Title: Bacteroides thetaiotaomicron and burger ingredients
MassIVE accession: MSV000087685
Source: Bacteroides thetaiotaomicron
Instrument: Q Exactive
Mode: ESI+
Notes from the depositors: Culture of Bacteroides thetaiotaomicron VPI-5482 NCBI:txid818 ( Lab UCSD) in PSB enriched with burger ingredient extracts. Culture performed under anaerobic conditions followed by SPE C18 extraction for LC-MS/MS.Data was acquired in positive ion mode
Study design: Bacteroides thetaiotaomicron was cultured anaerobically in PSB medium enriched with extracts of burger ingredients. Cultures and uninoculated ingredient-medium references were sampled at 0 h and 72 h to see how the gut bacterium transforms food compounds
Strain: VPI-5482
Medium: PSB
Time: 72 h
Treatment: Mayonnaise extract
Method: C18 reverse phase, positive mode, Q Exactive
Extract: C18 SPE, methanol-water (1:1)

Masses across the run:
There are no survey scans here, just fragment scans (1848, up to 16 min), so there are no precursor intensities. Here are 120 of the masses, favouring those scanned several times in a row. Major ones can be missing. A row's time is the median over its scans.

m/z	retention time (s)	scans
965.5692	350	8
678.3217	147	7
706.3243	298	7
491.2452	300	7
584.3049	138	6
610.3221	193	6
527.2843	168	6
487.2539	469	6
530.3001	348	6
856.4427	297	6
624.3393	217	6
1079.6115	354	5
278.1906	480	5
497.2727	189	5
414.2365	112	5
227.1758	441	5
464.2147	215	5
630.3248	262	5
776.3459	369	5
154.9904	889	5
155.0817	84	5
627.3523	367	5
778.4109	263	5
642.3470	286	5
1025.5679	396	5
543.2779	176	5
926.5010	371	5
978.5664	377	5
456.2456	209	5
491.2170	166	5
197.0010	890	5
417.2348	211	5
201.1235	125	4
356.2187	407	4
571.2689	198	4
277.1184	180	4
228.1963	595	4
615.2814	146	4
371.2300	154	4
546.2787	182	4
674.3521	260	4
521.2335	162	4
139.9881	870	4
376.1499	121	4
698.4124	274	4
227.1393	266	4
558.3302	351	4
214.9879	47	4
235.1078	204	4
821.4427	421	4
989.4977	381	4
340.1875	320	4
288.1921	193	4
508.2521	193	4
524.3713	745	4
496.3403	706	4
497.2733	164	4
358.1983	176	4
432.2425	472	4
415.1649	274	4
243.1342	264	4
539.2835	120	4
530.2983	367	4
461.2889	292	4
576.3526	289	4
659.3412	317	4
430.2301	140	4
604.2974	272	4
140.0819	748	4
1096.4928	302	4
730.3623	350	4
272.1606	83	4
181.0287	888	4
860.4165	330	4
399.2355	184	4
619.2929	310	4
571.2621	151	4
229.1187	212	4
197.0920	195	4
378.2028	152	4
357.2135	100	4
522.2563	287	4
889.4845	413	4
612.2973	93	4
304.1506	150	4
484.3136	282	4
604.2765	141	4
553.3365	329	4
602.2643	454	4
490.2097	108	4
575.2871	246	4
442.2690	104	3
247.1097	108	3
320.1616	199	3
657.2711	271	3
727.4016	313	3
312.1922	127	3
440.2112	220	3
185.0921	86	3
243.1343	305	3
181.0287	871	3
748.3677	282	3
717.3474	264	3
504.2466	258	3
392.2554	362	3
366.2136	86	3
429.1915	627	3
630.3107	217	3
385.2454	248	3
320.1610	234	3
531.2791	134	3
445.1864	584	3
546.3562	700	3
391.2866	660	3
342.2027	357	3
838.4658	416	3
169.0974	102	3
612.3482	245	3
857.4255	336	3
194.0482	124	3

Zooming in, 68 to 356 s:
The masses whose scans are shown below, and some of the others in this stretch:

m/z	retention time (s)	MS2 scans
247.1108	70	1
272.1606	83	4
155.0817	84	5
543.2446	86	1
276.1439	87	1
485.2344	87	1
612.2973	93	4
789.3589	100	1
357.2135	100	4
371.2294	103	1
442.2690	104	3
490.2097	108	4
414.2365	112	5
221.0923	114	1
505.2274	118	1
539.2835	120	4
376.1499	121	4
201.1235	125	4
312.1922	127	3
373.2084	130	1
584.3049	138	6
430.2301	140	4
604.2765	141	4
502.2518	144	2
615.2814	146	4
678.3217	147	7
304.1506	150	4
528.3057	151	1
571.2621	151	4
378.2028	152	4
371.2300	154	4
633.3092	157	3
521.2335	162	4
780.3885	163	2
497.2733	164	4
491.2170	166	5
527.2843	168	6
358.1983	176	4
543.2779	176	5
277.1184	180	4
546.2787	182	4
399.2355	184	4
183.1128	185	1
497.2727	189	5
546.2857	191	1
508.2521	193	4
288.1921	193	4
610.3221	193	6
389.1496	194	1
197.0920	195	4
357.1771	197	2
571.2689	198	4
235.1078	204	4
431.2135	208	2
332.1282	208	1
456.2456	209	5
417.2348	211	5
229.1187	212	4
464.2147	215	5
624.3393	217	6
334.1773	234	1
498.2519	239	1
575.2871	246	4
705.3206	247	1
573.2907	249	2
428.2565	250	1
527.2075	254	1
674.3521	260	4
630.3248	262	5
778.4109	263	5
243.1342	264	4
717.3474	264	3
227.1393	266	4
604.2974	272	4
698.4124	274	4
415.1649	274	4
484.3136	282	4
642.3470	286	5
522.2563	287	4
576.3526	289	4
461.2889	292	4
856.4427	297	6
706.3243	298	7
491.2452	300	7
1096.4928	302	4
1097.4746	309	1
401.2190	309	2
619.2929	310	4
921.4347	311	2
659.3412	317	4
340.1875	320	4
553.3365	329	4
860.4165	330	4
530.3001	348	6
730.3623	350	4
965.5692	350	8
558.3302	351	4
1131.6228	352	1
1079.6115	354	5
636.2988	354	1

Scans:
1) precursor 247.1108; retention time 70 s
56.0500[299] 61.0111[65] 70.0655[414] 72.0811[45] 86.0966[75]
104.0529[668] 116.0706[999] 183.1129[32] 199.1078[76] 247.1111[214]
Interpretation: Ion formula C10H19N2O3S+; adduct and structure open. Confidence 1.00. Class: Carboxylic acids and derivatives.
Peak formulas, by exact mass: 247.1111: C10H19N2O3S+ precursor; 199.1078: C9H15N2O3+ (CH4S lost); 116.0706: C5H10NO2+ (C5H9NOS lost); 104.0529: C4H10NS+ (C6H9NO3 lost); 86.0966: C5H12N+ (C5H7NO3S lost); 72.0811: C4H10N+ (C6H9NO3S lost); 70.0655: C4H8N+ (C6H11NO3S lost); 61.0111: C2H5S+ (C8H14N2O3 lost); 56.0500: C3H6N+ (C7H13NO3S lost)

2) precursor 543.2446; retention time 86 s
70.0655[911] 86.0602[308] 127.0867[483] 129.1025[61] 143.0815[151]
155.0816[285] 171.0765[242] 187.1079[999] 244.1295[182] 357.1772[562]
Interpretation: Ion C22H35N6O10+, likely [M+H]+ of C22H34N6O10; structure open. Confidence 0.91.
Peak formulas, by exact mass: 244.1295: C10H18N3O4+; 187.1079: C8H15N2O3+; 171.0765: C7H11N2O3+; 155.0816: C7H11N2O2+; 143.0815: C6H11N2O2+; 129.1025: C6H13N2O+; 127.0867: C6H11N2O+; 86.0602: C4H8NO+; 70.0655: C4H8N+
Candidates for C22H34N6O10 [M+H]+, with the chance of each: 0.19 CC(NC(=O)C1CCCN1C(=O)CNC(=O)C1CC(O)CN1C(=O)C(CCC(=O)O)NC(=O)CN)C(=O)O (in silico); 0.81 none of these

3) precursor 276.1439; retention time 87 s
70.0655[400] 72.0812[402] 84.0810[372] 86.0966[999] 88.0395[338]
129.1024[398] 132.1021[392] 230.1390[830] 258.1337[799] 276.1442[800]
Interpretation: Tentative composition C12H22NO6+. Confidence 0.77.
Peak formulas, by exact mass: 276.1442: C12H22NO6+ precursor; 258.1337: C12H20NO5+ (H2O lost); 230.1390: C11H20NO4+ (CH2O2 lost); 132.1021: C6H14NO2+ (C6H8O4 lost); 88.0395: C3H6NO2+ (C9H16O4 lost); 86.0966: C5H12N+ (C7H10O6 lost); 84.0810: C5H10N+ (C7H12O6 lost); 72.0812: C4H10N+; 70.0655: C4H8N+

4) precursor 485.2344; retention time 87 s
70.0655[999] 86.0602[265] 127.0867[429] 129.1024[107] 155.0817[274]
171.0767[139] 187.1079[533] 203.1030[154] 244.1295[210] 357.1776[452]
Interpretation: Ion C20H33N6O8+, likely [M+H]+ of C20H32N6O8; structure open. Confidence 0.95. Class: Polypeptides.
Peak formulas, by exact mass: 357.1776: C15H25N4O6+ (C5H8N2O2 lost); 244.1295: C10H18N3O4+; 203.1030: C8H15N2O4+; 187.1079: C8H15N2O3+; 171.0767: C7H11N2O3+; 155.0817: C7H11N2O2+; 129.1024: C6H13N2O+; 127.0867: C6H11N2O+; 86.0602: C4H8NO+; 70.0655: C4H8N+

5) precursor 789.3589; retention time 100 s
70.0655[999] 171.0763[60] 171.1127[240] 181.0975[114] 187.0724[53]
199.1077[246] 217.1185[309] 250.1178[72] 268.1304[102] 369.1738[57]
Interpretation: Fragments with one fitting formula: 171.0763 C7H11N2O3+, 70.0655 C4H8N+. Possible markers: 70.0655 (proline immonium). Formula: undetermined. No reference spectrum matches.

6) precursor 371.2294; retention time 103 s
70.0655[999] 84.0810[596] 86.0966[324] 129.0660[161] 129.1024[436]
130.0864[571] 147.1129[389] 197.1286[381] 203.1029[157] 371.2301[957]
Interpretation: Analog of PyroGlu-Pro-Lys (NCCCCC(NC(=O)C1CCCN1C(=O)C1CCC(=O)N1)C(=O)O); mass difference +16.0313, +CH4. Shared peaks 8, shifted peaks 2. Likely C17H30N4O5, observed as [M+H]+. The scaffold is a hypothesis.
Peak formulas, by exact mass: 371.2301: C17H31N4O5+ precursor; 197.1286: C10H17N2O2+ (C7H14N2O3 lost); 147.1129: C6H15N2O2+; 130.0864: C6H12NO2+; 129.1024: C6H13N2O+; 86.0966: C5H12N+; 84.0810: C5H10N+; 70.0655: C4H8N+

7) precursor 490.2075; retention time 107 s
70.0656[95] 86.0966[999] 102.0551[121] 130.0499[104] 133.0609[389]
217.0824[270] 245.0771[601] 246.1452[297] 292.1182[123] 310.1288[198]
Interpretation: Probably not a sample metabolite as such: magnesium adduct ion, MgC18H34N4O10+. Confidence 0.54.

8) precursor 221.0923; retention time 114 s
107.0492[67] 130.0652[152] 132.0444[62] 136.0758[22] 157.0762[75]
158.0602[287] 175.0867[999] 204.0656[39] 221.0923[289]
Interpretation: Ion C11H13N2O3+, likely [M+H]+ of C11H12N2O3; structure open. Confidence 0.97. Class: Indoles and derivatives.
Peak formulas, by exact mass: 221.0923: C11H13N2O3+ precursor; 175.0867: C10H11N2O+ (CH2O2 lost); 158.0602: C10H8NO+ (CH5NO2 lost); 157.0762: C10H9N2+ (CH2O2 + H2O lost); 132.0444: C8H6NO+ (C3H7NO2 lost); 130.0652: C9H8N+ (C2H5NO3 lost); 107.0492: C7H7O+ (C4H6N2O2 lost)
Candidates for C11H12N2O3 [M+H]+, with the chance of each: 0.59 Oxindolylalanine, NC(CC1C(=O)Nc2ccccc21)C(=O)O; 0.04 O=C(O)C1CC2c3ccccc3NOC2N1; 0.04 2-(3-amino-2-oxo-3,4-dihydro-1H-quinolin-4-yl)acetic acid, NC1C(=O)Nc2ccccc2C1CC(=O)O; 0.03 O=C(O)C1CC2(O)c3ccccc3NC2N1; 0.30 none of these

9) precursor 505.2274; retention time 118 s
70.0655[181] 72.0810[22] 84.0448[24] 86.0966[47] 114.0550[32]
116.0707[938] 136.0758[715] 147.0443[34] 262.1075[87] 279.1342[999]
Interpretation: Ion C24H33N4O8+, likely [M+H]+ of C24H32N4O8; structure open. Confidence 0.88.
Peak formulas, by exact mass: 279.1342: C14H19N2O4+; 262.1075: C14H16NO4+; 136.0758: C8H10NO+; 116.0707: C5H10NO2+; 86.0966: C5H12N+; 70.0655: C4H8N+

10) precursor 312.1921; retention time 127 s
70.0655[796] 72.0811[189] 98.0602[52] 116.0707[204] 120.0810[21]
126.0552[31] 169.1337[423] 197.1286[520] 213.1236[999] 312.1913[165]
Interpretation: Level 2: Val-pro-pro | C15H25N3O4 | [M+H]+ | CC(C)C(N)C(=O)N1CCCC1C(=O)N1CCCC1C(=O)O No standard was run, so an isomer is possible.
Peak formulas, by exact mass: 312.1913: C15H26N3O4+ precursor; 213.1236: C10H17N2O3+ (C5H9NO lost); 197.1286: C10H17N2O2+ (C5H9NO2 lost); 169.1337: C9H17N2O+ (C6H9NO3 lost); 116.0707: C5H10NO2+ (C10H16N2O2 lost); 72.0811: C4H10N+ valine immonium; 70.0655: C4H8N+ pyrrolinium (proline/pyrrolidine immonium)

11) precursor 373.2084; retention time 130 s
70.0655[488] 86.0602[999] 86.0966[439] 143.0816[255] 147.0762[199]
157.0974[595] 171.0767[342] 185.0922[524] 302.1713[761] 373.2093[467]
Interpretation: Ion formula C16H29N4O6+; adduct and structure open. Confidence 1.00. Class: Carboxylic acids and derivatives.
Peak formulas, by exact mass: 373.2093: C16H29N4O6+ precursor; 302.1713: C13H24N3O5+ (C3H5NO lost); 185.0922: C8H13N2O3+ (C8H16N2O3 lost); 171.0767: C7H11N2O3+; 157.0974: C7H13N2O2+; 147.0762: C5H11N2O3+; 143.0816: C6H11N2O2+; 86.0966: C5H12N+; 86.0602: C4H8NO+; 70.0655: C4H8N+

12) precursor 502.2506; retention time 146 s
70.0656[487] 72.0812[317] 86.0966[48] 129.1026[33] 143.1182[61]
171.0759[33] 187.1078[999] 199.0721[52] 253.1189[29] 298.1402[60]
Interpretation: Ion C21H36N5O9+, likely [M+H]+ of C21H35N5O9; structure open. Confidence 0.98. Class: Polypeptides.
Peak formulas, by exact mass: 298.1402: C13H20N3O5+; 199.0721: C8H11N2O4+; 187.1078: C8H15N2O3+; 143.1182: C7H15N2O+; 86.0966: C5H12N+; 72.0812: C4H10N+; 70.0656: C4H8N+

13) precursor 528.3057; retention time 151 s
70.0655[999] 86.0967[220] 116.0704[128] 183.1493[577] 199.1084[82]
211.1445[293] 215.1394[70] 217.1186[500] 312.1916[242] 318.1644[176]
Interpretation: Ion C24H42N5O8+, likely [M+H]+ of C24H41N5O8; structure open. Confidence 1.00. Class: Polypeptides.
Peak formulas, by exact mass: 312.1916: C15H26N3O4+; 217.1186: C9H17N2O4+; 215.1394: C10H19N2O3+; 211.1445: C11H19N2O2+; 199.1084: C9H15N2O3+; 183.1493: C10H19N2O+; 116.0704: C5H10NO2+; 86.0967: C5H12N+; 70.0655: C4H8N+

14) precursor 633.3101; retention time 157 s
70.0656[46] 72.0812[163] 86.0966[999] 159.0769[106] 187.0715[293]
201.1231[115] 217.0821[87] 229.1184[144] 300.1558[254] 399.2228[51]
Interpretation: Ion C26H45N6O12+, likely [M+H]+ of C26H44N6O12; structure open. Confidence 0.98. Class: Carboxylic acids and derivatives.
Peak formulas, by exact mass: 300.1558: C13H22N3O5+; 229.1184: C10H17N2O4+; 217.0821: C8H13N2O5+; 201.1231: C9H17N2O3+; 187.0715: C7H11N2O4+; 159.0769: C6H11N2O3+; 86.0966: C5H12N+; 72.0812: C4H10N+; 70.0656: C4H8N+
Candidates for C26H44N6O12 [M+H]+, with the chance of each: 0.15 CCC(C)C(NC(=O)C(CCC(=O)O)NC(=O)CN)C(=O)NC(C(=O)NC(CCC(=O)O)C(=O)NC(CO)C(=O)O)C(C)C (in silico); 0.85 none of these

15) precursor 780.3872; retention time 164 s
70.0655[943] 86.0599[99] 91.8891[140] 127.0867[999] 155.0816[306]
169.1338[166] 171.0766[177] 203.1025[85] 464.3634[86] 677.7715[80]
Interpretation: Tentative composition C34H54N9O12+. Confidence 0.89.
Peak formulas, by exact mass: 464.3634: C30H46N3O+; 203.1025: C8H15N2O4+; 171.0766: C7H11N2O3+; 169.1338: C9H17N2O+; 155.0816: C7H11N2O2+; 127.0867: C6H11N2O+; 86.0599: C4H8NO+; 70.0655: C4H8N+

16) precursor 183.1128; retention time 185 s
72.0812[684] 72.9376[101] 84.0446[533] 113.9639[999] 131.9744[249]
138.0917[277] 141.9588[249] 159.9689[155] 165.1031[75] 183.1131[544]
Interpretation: Ion formula C9H15N2O2+; adduct and structure open. May be an in-source fragment.

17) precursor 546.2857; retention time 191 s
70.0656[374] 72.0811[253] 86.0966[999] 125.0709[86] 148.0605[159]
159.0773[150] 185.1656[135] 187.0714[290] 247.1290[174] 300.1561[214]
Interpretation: Fragments with one fitting formula: 125.0709 C6H9N2O+, 86.0966 C5H12N+, 72.0811 C4H10N+, 70.0656 C4H8N+. Possible markers: 86.0966 (leucine or isoleucine immonium), 70.0656 (proline immonium). Formula candidates: C25H44N3O8S+ 0.10. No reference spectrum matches.

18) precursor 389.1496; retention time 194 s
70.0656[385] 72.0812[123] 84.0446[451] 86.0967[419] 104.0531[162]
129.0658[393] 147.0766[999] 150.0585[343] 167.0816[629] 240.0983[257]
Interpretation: Ion C15H25N4O6S+, likely [M+H]+ of C15H24N4O6S; structure open. Confidence 0.89.
Peak formulas, by exact mass: 240.0983: C10H14N3O4+ (C5H11NO2S lost); 167.0816: C8H11N2O2+; 150.0585: C5H12NO2S+; 147.0766: C5H11N2O3+; 129.0658: C5H9N2O2+; 104.0531: C4H10NS+; 86.0967: C5H12N+; 84.0446: C4H6NO+; 72.0812: C4H10N+; 70.0656: C4H8N+
Candidates for C15H24N4O6S [M+H]+, with the chance of each: 0.21 CSCCC(NC(=O)C(CCC(N)=O)NC(=O)C1CCC(=O)N1)C(=O)O (in silico); 0.79 none of these

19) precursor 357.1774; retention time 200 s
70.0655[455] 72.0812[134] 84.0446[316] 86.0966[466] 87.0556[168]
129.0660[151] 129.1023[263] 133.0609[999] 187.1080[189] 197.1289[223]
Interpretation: Ion C15H25N4O6+, likely [M+H]+ of C15H24N4O6; structure open. Confidence 0.83.
Peak formulas, by exact mass: 197.1289: C10H17N2O2+ (C5H8N2O4 lost); 187.1080: C8H15N2O3+ (C7H10N2O3 lost); 133.0609: C4H9N2O3+; 129.1023: C6H13N2O+; 129.0660: C5H9N2O2+; 87.0556: C3H7N2O+; 86.0966: C5H12N+; 84.0446: C4H6NO+; 72.0812: C4H10N+; 70.0655: C4H8N+

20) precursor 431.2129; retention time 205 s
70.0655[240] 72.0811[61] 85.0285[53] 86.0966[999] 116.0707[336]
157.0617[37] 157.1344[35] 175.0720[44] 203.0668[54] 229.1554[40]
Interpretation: Ion C18H31N4O8+, likely [M+H]+ of C18H30N4O8; structure open. Confidence 0.94.
Peak formulas, by exact mass: 229.1554: C11H21N2O3+; 203.0668: C7H11N2O5+; 175.0720: C6H11N2O4+; 116.0707: C5H10NO2+; 86.0966: C5H12N+; 85.0285: C4H5O2+; 72.0811: C4H10N+; 70.0655: C4H8N+
Candidates for C18H30N4O8 [M+H]+, with the chance of each: 0.05 CC(C)CC(NC(=O)C(CC(=O)O)NC(=O)C(N)CO)C(=O)N1CCCC1C(=O)O (in silico); 0.04 CC(C)CC(NC(=O)C(CO)NC(=O)C(N)CC(=O)O)C(=O)N1CCCC1C(=O)O (in silico); 0.04 CCC(C)C(NC(=O)C(CO)NC(=O)C(N)CC(=O)O)C(=O)N1CCCC1C(=O)O (in silico); 0.03 CCC(C)C(NC(=O)C(CC(=O)O)NC(=O)C(N)CO)C(=O)N1CCCC1C(=O)O (in silico); 0.84 none of these

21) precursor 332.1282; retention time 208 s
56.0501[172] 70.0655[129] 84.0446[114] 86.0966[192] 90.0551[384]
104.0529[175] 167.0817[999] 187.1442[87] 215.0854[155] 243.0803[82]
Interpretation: Ion formula C13H22N3O5S+; adduct and structure open. Confidence 0.95.
Peak formulas, by exact mass: 243.0803: C10H15N2O3S+ (C3H7NO2 lost); 215.0854: C9H15N2O2S+ (C4H7NO3 lost); 187.1442: C9H19N2O2+ (C4H3NO3S lost); 167.0817: C8H11N2O2+ (C5H11NO3S lost); 104.0529: C4H10NS+; 90.0551: C3H8NO2+; 86.0966: C5H12N+; 84.0446: C4H6NO+; 70.0655: C4H8N+; 56.0501: C3H6N+

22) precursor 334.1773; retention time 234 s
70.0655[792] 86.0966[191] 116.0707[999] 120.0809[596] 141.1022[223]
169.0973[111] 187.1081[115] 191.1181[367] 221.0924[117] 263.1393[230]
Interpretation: [M+H]+ of C17H23N3O4; a weak lead is Ala-Phe-Pro, CC(N)C(=O)NC(Cc1ccccc1)C(=O)N1CCCC1C(=O)O or something close to it. Confidence 0.52.
Peak formulas, by exact mass: 263.1393: C14H19N2O3+ (C3H5NO lost); 221.0924: C11H13N2O3+ (C6H11NO lost); 191.1181: C11H15N2O+ (C6H9NO3 lost); 187.1081: C8H15N2O3+ (C9H9NO lost); 169.0973: C8H13N2O2+ (C9H11NO2 lost); 141.1022: C7H13N2O+ (C10H11NO3 lost); 120.0809: C8H10N+; 116.0707: C5H10NO2+; 86.0966: C5H12N+; 70.0655: C4H8N+
Candidates for C17H23N3O4 [M+H]+, with the chance of each: 0.26 Ala-Phe-Pro, CC(N)C(=O)NC(Cc1ccccc1)C(=O)N1CCCC1C(=O)O; 0.22 Ala-Pro-Phe, CC(N)C(=O)N1CCCC1C(=O)NC(Cc1ccccc1)C(=O)O; 0.52 none of these

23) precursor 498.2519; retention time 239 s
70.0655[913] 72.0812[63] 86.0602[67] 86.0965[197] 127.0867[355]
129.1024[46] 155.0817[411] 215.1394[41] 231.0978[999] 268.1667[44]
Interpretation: Fragments with one fitting formula: 155.0817 C7H11N2O2+, 127.0867 C6H11N2O+, 86.0965 C5H12N+, 86.0602 C4H8NO+, 72.0812 C4H10N+, 70.0655 C4H8N+. Possible markers: 86.0965 (leucine or isoleucine immonium), 70.0655 (proline immonium). Formula: undetermined. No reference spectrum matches.

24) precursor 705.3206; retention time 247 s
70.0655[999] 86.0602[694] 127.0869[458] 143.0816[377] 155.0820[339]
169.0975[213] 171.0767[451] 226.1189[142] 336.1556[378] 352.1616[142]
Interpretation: Fragments with one fitting formula: 171.0767 C7H11N2O3+, 169.0975 C8H13N2O2+, 155.0820 C7H11N2O2+, 143.0816 C6H11N2O2+, 127.0869 C6H11N2O+, 86.0602 C4H8NO+, 70.0655 C4H8N+. Possible markers: 70.0655 (proline immonium). Formula candidates: C30H49N4O15+ 0.12. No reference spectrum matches.

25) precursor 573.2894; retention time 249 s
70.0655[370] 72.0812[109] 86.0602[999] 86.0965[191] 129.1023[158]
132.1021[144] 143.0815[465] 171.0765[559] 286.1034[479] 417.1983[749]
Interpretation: Ion C24H41N6O10+, likely [M+H]+ of C24H40N6O10; structure open. Confidence 0.76.
Peak formulas, by exact mass: 417.1983: C17H29N4O8+ (C7H12N2O2 lost); 286.1034: C11H16N3O6+; 171.0765: C7H11N2O3+; 143.0815: C6H11N2O2+; 132.1021: C6H14NO2+; 129.1023: C6H13N2O+; 86.0965: C5H12N+; 86.0602: C4H8NO+; 72.0812: C4H10N+; 70.0655: C4H8N+

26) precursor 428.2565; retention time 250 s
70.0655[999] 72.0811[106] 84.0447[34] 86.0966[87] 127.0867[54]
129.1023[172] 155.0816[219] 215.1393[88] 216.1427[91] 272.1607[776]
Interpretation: Fragments with one fitting formula: 155.0816 C7H11N2O2+, 129.1023 C6H13N2O+, 127.0867 C6H11N2O+, 86.0966 C5H12N+, 72.0811 C4H10N+, 70.0655 C4H8N+. Possible markers: 70.0655 (proline immonium). Formula: undetermined. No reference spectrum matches.

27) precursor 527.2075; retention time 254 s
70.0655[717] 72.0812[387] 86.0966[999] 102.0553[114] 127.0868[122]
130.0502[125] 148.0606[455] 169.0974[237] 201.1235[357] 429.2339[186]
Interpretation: Fragments with one fitting formula: 169.0974 C8H13N2O2+, 148.0606 C5H10NO4+, 130.0502 C5H8NO3+, 127.0868 C6H11N2O+, 102.0553 C4H8NO2+, 86.0966 C5H12N+, 72.0812 C4H10N+, 70.0655 C4H8N+. Possible markers: 86.0966 (leucine or isoleucine immonium), 70.0655 (proline immonium). Formula: undetermined. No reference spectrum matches.

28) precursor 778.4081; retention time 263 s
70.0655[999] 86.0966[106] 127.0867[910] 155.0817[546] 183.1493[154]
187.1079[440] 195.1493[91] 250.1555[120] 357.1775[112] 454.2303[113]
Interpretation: Ion C35H56N9O11+, likely [M+H]+ of C35H55N9O11; structure open. Confidence 0.89. Class: Polypeptides.
Peak formulas, by exact mass: 250.1555: C13H20N3O2+; 195.1493: C11H19N2O+; 187.1079: C8H15N2O3+; 183.1493: C10H19N2O+; 155.0817: C7H11N2O2+; 127.0867: C6H11N2O+; 86.0966: C5H12N+; 70.0655: C4H8N+
Candidates for C35H55N9O11 [M+H]+, with the chance of each: 0.11 CC(C)CC(NC(=O)C1CCCN1C(=O)CN)C(=O)NCC(=O)N1CCCC1C(=O)N1CC(O)CC1C(=O)NCC(=O)N1CCCC1C(=O)NC(C)C(=O)O (in silico); 0.89 none of these

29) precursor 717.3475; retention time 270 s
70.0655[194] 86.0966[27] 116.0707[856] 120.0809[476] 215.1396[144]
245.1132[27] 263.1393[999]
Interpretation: Fragments with one fitting formula: 120.0809 C8H10N+, 116.0707 C5H10NO2+, 70.0655 C4H8N+. Possible markers: 120.0809 (phenylalanine immonium), 70.0655 (proline immonium). Formula: undetermined. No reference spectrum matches.

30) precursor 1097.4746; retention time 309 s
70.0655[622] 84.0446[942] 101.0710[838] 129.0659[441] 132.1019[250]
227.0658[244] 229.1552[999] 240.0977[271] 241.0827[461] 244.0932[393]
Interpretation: Fragments with one fitting formula: 132.1019 C6H14NO2+, 129.0659 C5H9N2O2+, 101.0710 C4H9N2O+, 84.0446 C4H6NO+, 70.0655 C4H8N+. Possible markers: 84.0446 (glutamate or glutamine fragment), 70.0655 (proline immonium). Formula: undetermined. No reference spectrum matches.

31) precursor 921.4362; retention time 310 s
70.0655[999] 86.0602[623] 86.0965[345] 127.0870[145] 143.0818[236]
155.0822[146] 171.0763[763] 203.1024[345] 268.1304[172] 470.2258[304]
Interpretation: Fragments with one fitting formula: 171.0763 C7H11N2O3+, 155.0822 C7H11N2O2+, 143.0818 C6H11N2O2+, 127.0870 C6H11N2O+, 86.0965 C5H12N+, 86.0602 C4H8NO+, 70.0655 C4H8N+. Possible markers: 86.0965 (leucine or isoleucine immonium), 70.0655 (proline immonium). Formula: undetermined. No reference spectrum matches.

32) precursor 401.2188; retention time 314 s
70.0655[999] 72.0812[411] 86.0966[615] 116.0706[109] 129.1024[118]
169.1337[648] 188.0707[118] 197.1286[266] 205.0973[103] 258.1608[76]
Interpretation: [M+H]+ of C21H28N4O4; a weak lead is CC(C)C(NC(=O)C1CCCN1)C(=O)NC(Cc1c[nH]c2ccccc12)C(=O)O or something close to it. Confidence 0.63.
Peak formulas, by exact mass: 258.1608: C15H20N3O+ (C6H9NO3 lost); 205.0973: C11H13N2O2+ (C10H16N2O2 lost); 197.1286: C10H17N2O2+; 188.0707: C11H10NO2+; 169.1337: C9H17N2O+; 129.1024: C6H13N2O+; 116.0706: C5H10NO2+; 86.0966: C5H12N+; 72.0812: C4H10N+; 70.0655: C4H8N+

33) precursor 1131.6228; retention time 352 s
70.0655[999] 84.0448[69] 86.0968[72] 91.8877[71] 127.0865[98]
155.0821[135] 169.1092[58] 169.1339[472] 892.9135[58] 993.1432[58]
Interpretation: Tentative composition C51H83N14O15+. Confidence 0.57.
Peak formulas, by exact mass: 169.1339: C9H17N2O+; 169.1092: C7H13N4O+; 155.0821: C7H11N2O2+; 127.0865: C6H11N2O+; 86.0968: C5H12N+; 84.0448: C4H6NO+; 70.0655: C4H8N+

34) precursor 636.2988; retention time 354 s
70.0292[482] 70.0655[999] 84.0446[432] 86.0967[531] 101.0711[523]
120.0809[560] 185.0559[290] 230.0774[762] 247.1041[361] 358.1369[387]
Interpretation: Fragments with one fitting formula: 120.0809 C8H10N+, 101.0711 C4H9N2O+, 86.0967 C5H12N+, 84.0446 C4H6NO+, 70.0655 C4H8N+, 70.0292 C3H4NO+. Possible markers: 120.0809 (phenylalanine immonium), 84.0446 (glutamate or glutamine fragment), 70.0655 (proline immonium). Formula: undetermined. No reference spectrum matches.

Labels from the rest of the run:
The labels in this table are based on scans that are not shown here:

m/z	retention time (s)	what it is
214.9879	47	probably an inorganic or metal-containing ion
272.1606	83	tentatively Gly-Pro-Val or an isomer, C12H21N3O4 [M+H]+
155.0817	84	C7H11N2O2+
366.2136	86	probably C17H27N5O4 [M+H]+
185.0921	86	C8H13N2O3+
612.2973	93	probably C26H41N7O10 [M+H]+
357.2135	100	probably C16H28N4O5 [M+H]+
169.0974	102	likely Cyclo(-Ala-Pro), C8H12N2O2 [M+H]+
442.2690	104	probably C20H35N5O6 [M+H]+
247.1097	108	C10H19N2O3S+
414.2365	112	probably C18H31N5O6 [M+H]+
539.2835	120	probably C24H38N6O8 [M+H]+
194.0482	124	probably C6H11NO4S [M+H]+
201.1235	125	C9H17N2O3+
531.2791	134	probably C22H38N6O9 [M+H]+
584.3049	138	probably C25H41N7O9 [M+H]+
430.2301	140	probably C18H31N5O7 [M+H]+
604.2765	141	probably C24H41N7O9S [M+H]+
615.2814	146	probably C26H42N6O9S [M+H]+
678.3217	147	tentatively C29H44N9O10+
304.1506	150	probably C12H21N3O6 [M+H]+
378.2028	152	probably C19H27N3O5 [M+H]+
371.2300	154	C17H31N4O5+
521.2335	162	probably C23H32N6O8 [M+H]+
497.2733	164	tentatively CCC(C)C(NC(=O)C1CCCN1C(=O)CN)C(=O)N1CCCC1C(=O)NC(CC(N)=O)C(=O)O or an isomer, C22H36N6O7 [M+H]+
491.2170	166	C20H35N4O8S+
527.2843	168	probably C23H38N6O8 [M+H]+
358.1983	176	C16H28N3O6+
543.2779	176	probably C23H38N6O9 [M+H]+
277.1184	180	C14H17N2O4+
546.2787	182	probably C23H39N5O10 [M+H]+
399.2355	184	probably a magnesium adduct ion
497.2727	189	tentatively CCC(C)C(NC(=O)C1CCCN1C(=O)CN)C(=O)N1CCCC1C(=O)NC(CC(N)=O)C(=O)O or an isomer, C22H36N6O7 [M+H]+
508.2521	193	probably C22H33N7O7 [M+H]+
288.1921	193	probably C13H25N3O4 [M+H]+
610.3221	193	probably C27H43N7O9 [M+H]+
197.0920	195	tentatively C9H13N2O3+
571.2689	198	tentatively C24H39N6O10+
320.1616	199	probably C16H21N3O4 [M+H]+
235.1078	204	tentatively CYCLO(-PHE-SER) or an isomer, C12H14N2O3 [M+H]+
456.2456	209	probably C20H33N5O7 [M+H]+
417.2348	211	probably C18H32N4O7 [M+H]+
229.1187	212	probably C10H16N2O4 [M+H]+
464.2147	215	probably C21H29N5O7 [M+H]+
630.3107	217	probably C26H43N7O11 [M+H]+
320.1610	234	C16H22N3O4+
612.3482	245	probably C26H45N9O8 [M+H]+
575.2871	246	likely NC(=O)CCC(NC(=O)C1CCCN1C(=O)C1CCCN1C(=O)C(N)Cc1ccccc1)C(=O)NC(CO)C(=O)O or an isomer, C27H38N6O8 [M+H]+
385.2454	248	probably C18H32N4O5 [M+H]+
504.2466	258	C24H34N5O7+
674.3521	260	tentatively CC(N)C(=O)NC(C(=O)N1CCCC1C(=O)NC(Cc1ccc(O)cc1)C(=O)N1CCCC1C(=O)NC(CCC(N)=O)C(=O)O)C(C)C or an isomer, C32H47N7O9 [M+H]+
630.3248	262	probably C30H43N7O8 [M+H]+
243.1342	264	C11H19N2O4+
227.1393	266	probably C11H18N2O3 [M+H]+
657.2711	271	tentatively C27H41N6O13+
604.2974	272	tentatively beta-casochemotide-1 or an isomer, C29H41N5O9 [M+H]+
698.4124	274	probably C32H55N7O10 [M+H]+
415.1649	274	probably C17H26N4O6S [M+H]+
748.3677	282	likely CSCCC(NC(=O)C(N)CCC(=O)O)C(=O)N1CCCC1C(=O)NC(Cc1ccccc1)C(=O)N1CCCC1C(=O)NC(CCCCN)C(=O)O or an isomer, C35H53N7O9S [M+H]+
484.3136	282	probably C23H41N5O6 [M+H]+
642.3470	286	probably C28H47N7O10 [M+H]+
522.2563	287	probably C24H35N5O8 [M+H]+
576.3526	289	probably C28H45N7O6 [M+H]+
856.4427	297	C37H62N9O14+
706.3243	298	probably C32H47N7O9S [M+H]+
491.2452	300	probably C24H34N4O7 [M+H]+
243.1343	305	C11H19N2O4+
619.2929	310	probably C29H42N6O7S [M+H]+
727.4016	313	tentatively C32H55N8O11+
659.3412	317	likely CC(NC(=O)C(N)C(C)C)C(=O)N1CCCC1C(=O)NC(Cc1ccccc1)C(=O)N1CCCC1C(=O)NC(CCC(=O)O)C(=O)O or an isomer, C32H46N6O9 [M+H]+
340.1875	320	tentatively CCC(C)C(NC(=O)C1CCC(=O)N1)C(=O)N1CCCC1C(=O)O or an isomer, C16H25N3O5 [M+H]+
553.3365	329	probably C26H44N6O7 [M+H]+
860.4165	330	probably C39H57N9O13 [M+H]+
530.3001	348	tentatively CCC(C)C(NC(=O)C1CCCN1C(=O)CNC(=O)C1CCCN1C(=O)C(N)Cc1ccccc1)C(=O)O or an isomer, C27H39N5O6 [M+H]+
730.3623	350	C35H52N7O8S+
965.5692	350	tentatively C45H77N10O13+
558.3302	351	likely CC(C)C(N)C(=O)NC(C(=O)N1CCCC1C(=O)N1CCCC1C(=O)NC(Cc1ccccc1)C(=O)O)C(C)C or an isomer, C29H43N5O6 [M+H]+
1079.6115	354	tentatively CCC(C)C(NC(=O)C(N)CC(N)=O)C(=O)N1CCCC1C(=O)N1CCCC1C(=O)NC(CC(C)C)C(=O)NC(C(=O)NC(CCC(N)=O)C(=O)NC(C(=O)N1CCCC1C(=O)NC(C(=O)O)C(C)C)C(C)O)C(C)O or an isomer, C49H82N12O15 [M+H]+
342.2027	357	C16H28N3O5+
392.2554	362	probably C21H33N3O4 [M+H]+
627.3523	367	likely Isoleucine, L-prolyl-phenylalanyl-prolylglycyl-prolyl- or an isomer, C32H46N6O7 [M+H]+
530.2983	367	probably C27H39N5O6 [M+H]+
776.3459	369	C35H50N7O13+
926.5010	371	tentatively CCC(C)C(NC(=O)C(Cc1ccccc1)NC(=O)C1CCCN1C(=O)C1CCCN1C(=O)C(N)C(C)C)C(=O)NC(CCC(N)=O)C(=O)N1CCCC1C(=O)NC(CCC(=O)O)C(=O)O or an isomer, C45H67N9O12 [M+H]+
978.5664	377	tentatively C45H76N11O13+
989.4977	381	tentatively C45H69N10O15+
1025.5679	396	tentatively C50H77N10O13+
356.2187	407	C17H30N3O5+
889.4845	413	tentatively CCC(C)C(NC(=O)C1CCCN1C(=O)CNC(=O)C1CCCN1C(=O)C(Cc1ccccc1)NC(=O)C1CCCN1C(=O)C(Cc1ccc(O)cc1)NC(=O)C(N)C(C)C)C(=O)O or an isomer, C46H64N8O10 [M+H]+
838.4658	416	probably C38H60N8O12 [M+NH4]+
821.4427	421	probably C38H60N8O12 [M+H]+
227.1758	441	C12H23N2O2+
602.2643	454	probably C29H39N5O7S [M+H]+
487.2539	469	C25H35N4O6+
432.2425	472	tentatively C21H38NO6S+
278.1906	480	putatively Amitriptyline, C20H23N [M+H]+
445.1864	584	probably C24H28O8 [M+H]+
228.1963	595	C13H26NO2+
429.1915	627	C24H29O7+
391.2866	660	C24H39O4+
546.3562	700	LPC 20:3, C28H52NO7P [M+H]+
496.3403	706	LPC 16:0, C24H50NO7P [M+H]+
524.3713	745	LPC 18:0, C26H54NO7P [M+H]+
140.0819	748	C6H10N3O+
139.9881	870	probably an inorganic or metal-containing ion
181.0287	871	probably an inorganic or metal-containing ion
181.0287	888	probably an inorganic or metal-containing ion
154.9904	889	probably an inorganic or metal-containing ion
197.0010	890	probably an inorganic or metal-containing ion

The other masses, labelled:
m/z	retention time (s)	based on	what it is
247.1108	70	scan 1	C10H19N2O3S+
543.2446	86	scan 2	probably C22H34N6O10 [M+H]+
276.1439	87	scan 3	tentatively C12H22NO6+
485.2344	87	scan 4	probably C20H32N6O8 [M+H]+
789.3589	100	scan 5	unlabelled
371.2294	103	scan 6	probably C17H30N4O5 [M+H]+
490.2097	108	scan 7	probably a magnesium adduct ion
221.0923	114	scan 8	probably C11H12N2O3 [M+H]+
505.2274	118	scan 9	probably C24H32N4O8 [M+H]+
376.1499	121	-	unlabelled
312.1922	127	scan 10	putatively Val-pro-pro, C15H25N3O4 [M+H]+
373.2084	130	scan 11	C16H29N4O6+
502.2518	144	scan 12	probably C21H35N5O9 [M+H]+
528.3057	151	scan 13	probably C24H41N5O8 [M+H]+
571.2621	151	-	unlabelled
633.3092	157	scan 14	probably C26H44N6O12 [M+H]+
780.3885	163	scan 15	tentatively C34H54N9O12+
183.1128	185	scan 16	probably C9H15N2O2+
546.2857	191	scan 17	unlabelled
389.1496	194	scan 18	probably C15H24N4O6S [M+H]+
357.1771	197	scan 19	probably C15H24N4O6 [M+H]+
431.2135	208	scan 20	probably C18H30N4O8 [M+H]+
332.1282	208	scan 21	C13H22N3O5S+
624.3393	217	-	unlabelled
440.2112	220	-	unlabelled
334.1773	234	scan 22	tentatively Ala-Phe-Pro or an isomer, C17H23N3O4 [M+H]+
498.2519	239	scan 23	unlabelled
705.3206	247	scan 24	unlabelled
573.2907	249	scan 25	probably C24H40N6O10 [M+H]+
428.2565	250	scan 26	unlabelled
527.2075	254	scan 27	unlabelled
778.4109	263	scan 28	probably C35H55N9O11 [M+H]+
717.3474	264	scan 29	unlabelled
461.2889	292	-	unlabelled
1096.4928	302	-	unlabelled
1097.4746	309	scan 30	unlabelled
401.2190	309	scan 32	tentatively CC(C)C(NC(=O)C1CCCN1)C(=O)NC(Cc1c[nH]c2ccccc12)C(=O)O or an isomer, C21H28N4O4 [M+H]+
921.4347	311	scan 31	unlabelled
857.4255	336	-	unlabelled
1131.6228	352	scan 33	tentatively C51H83N14O15+
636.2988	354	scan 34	unlabelled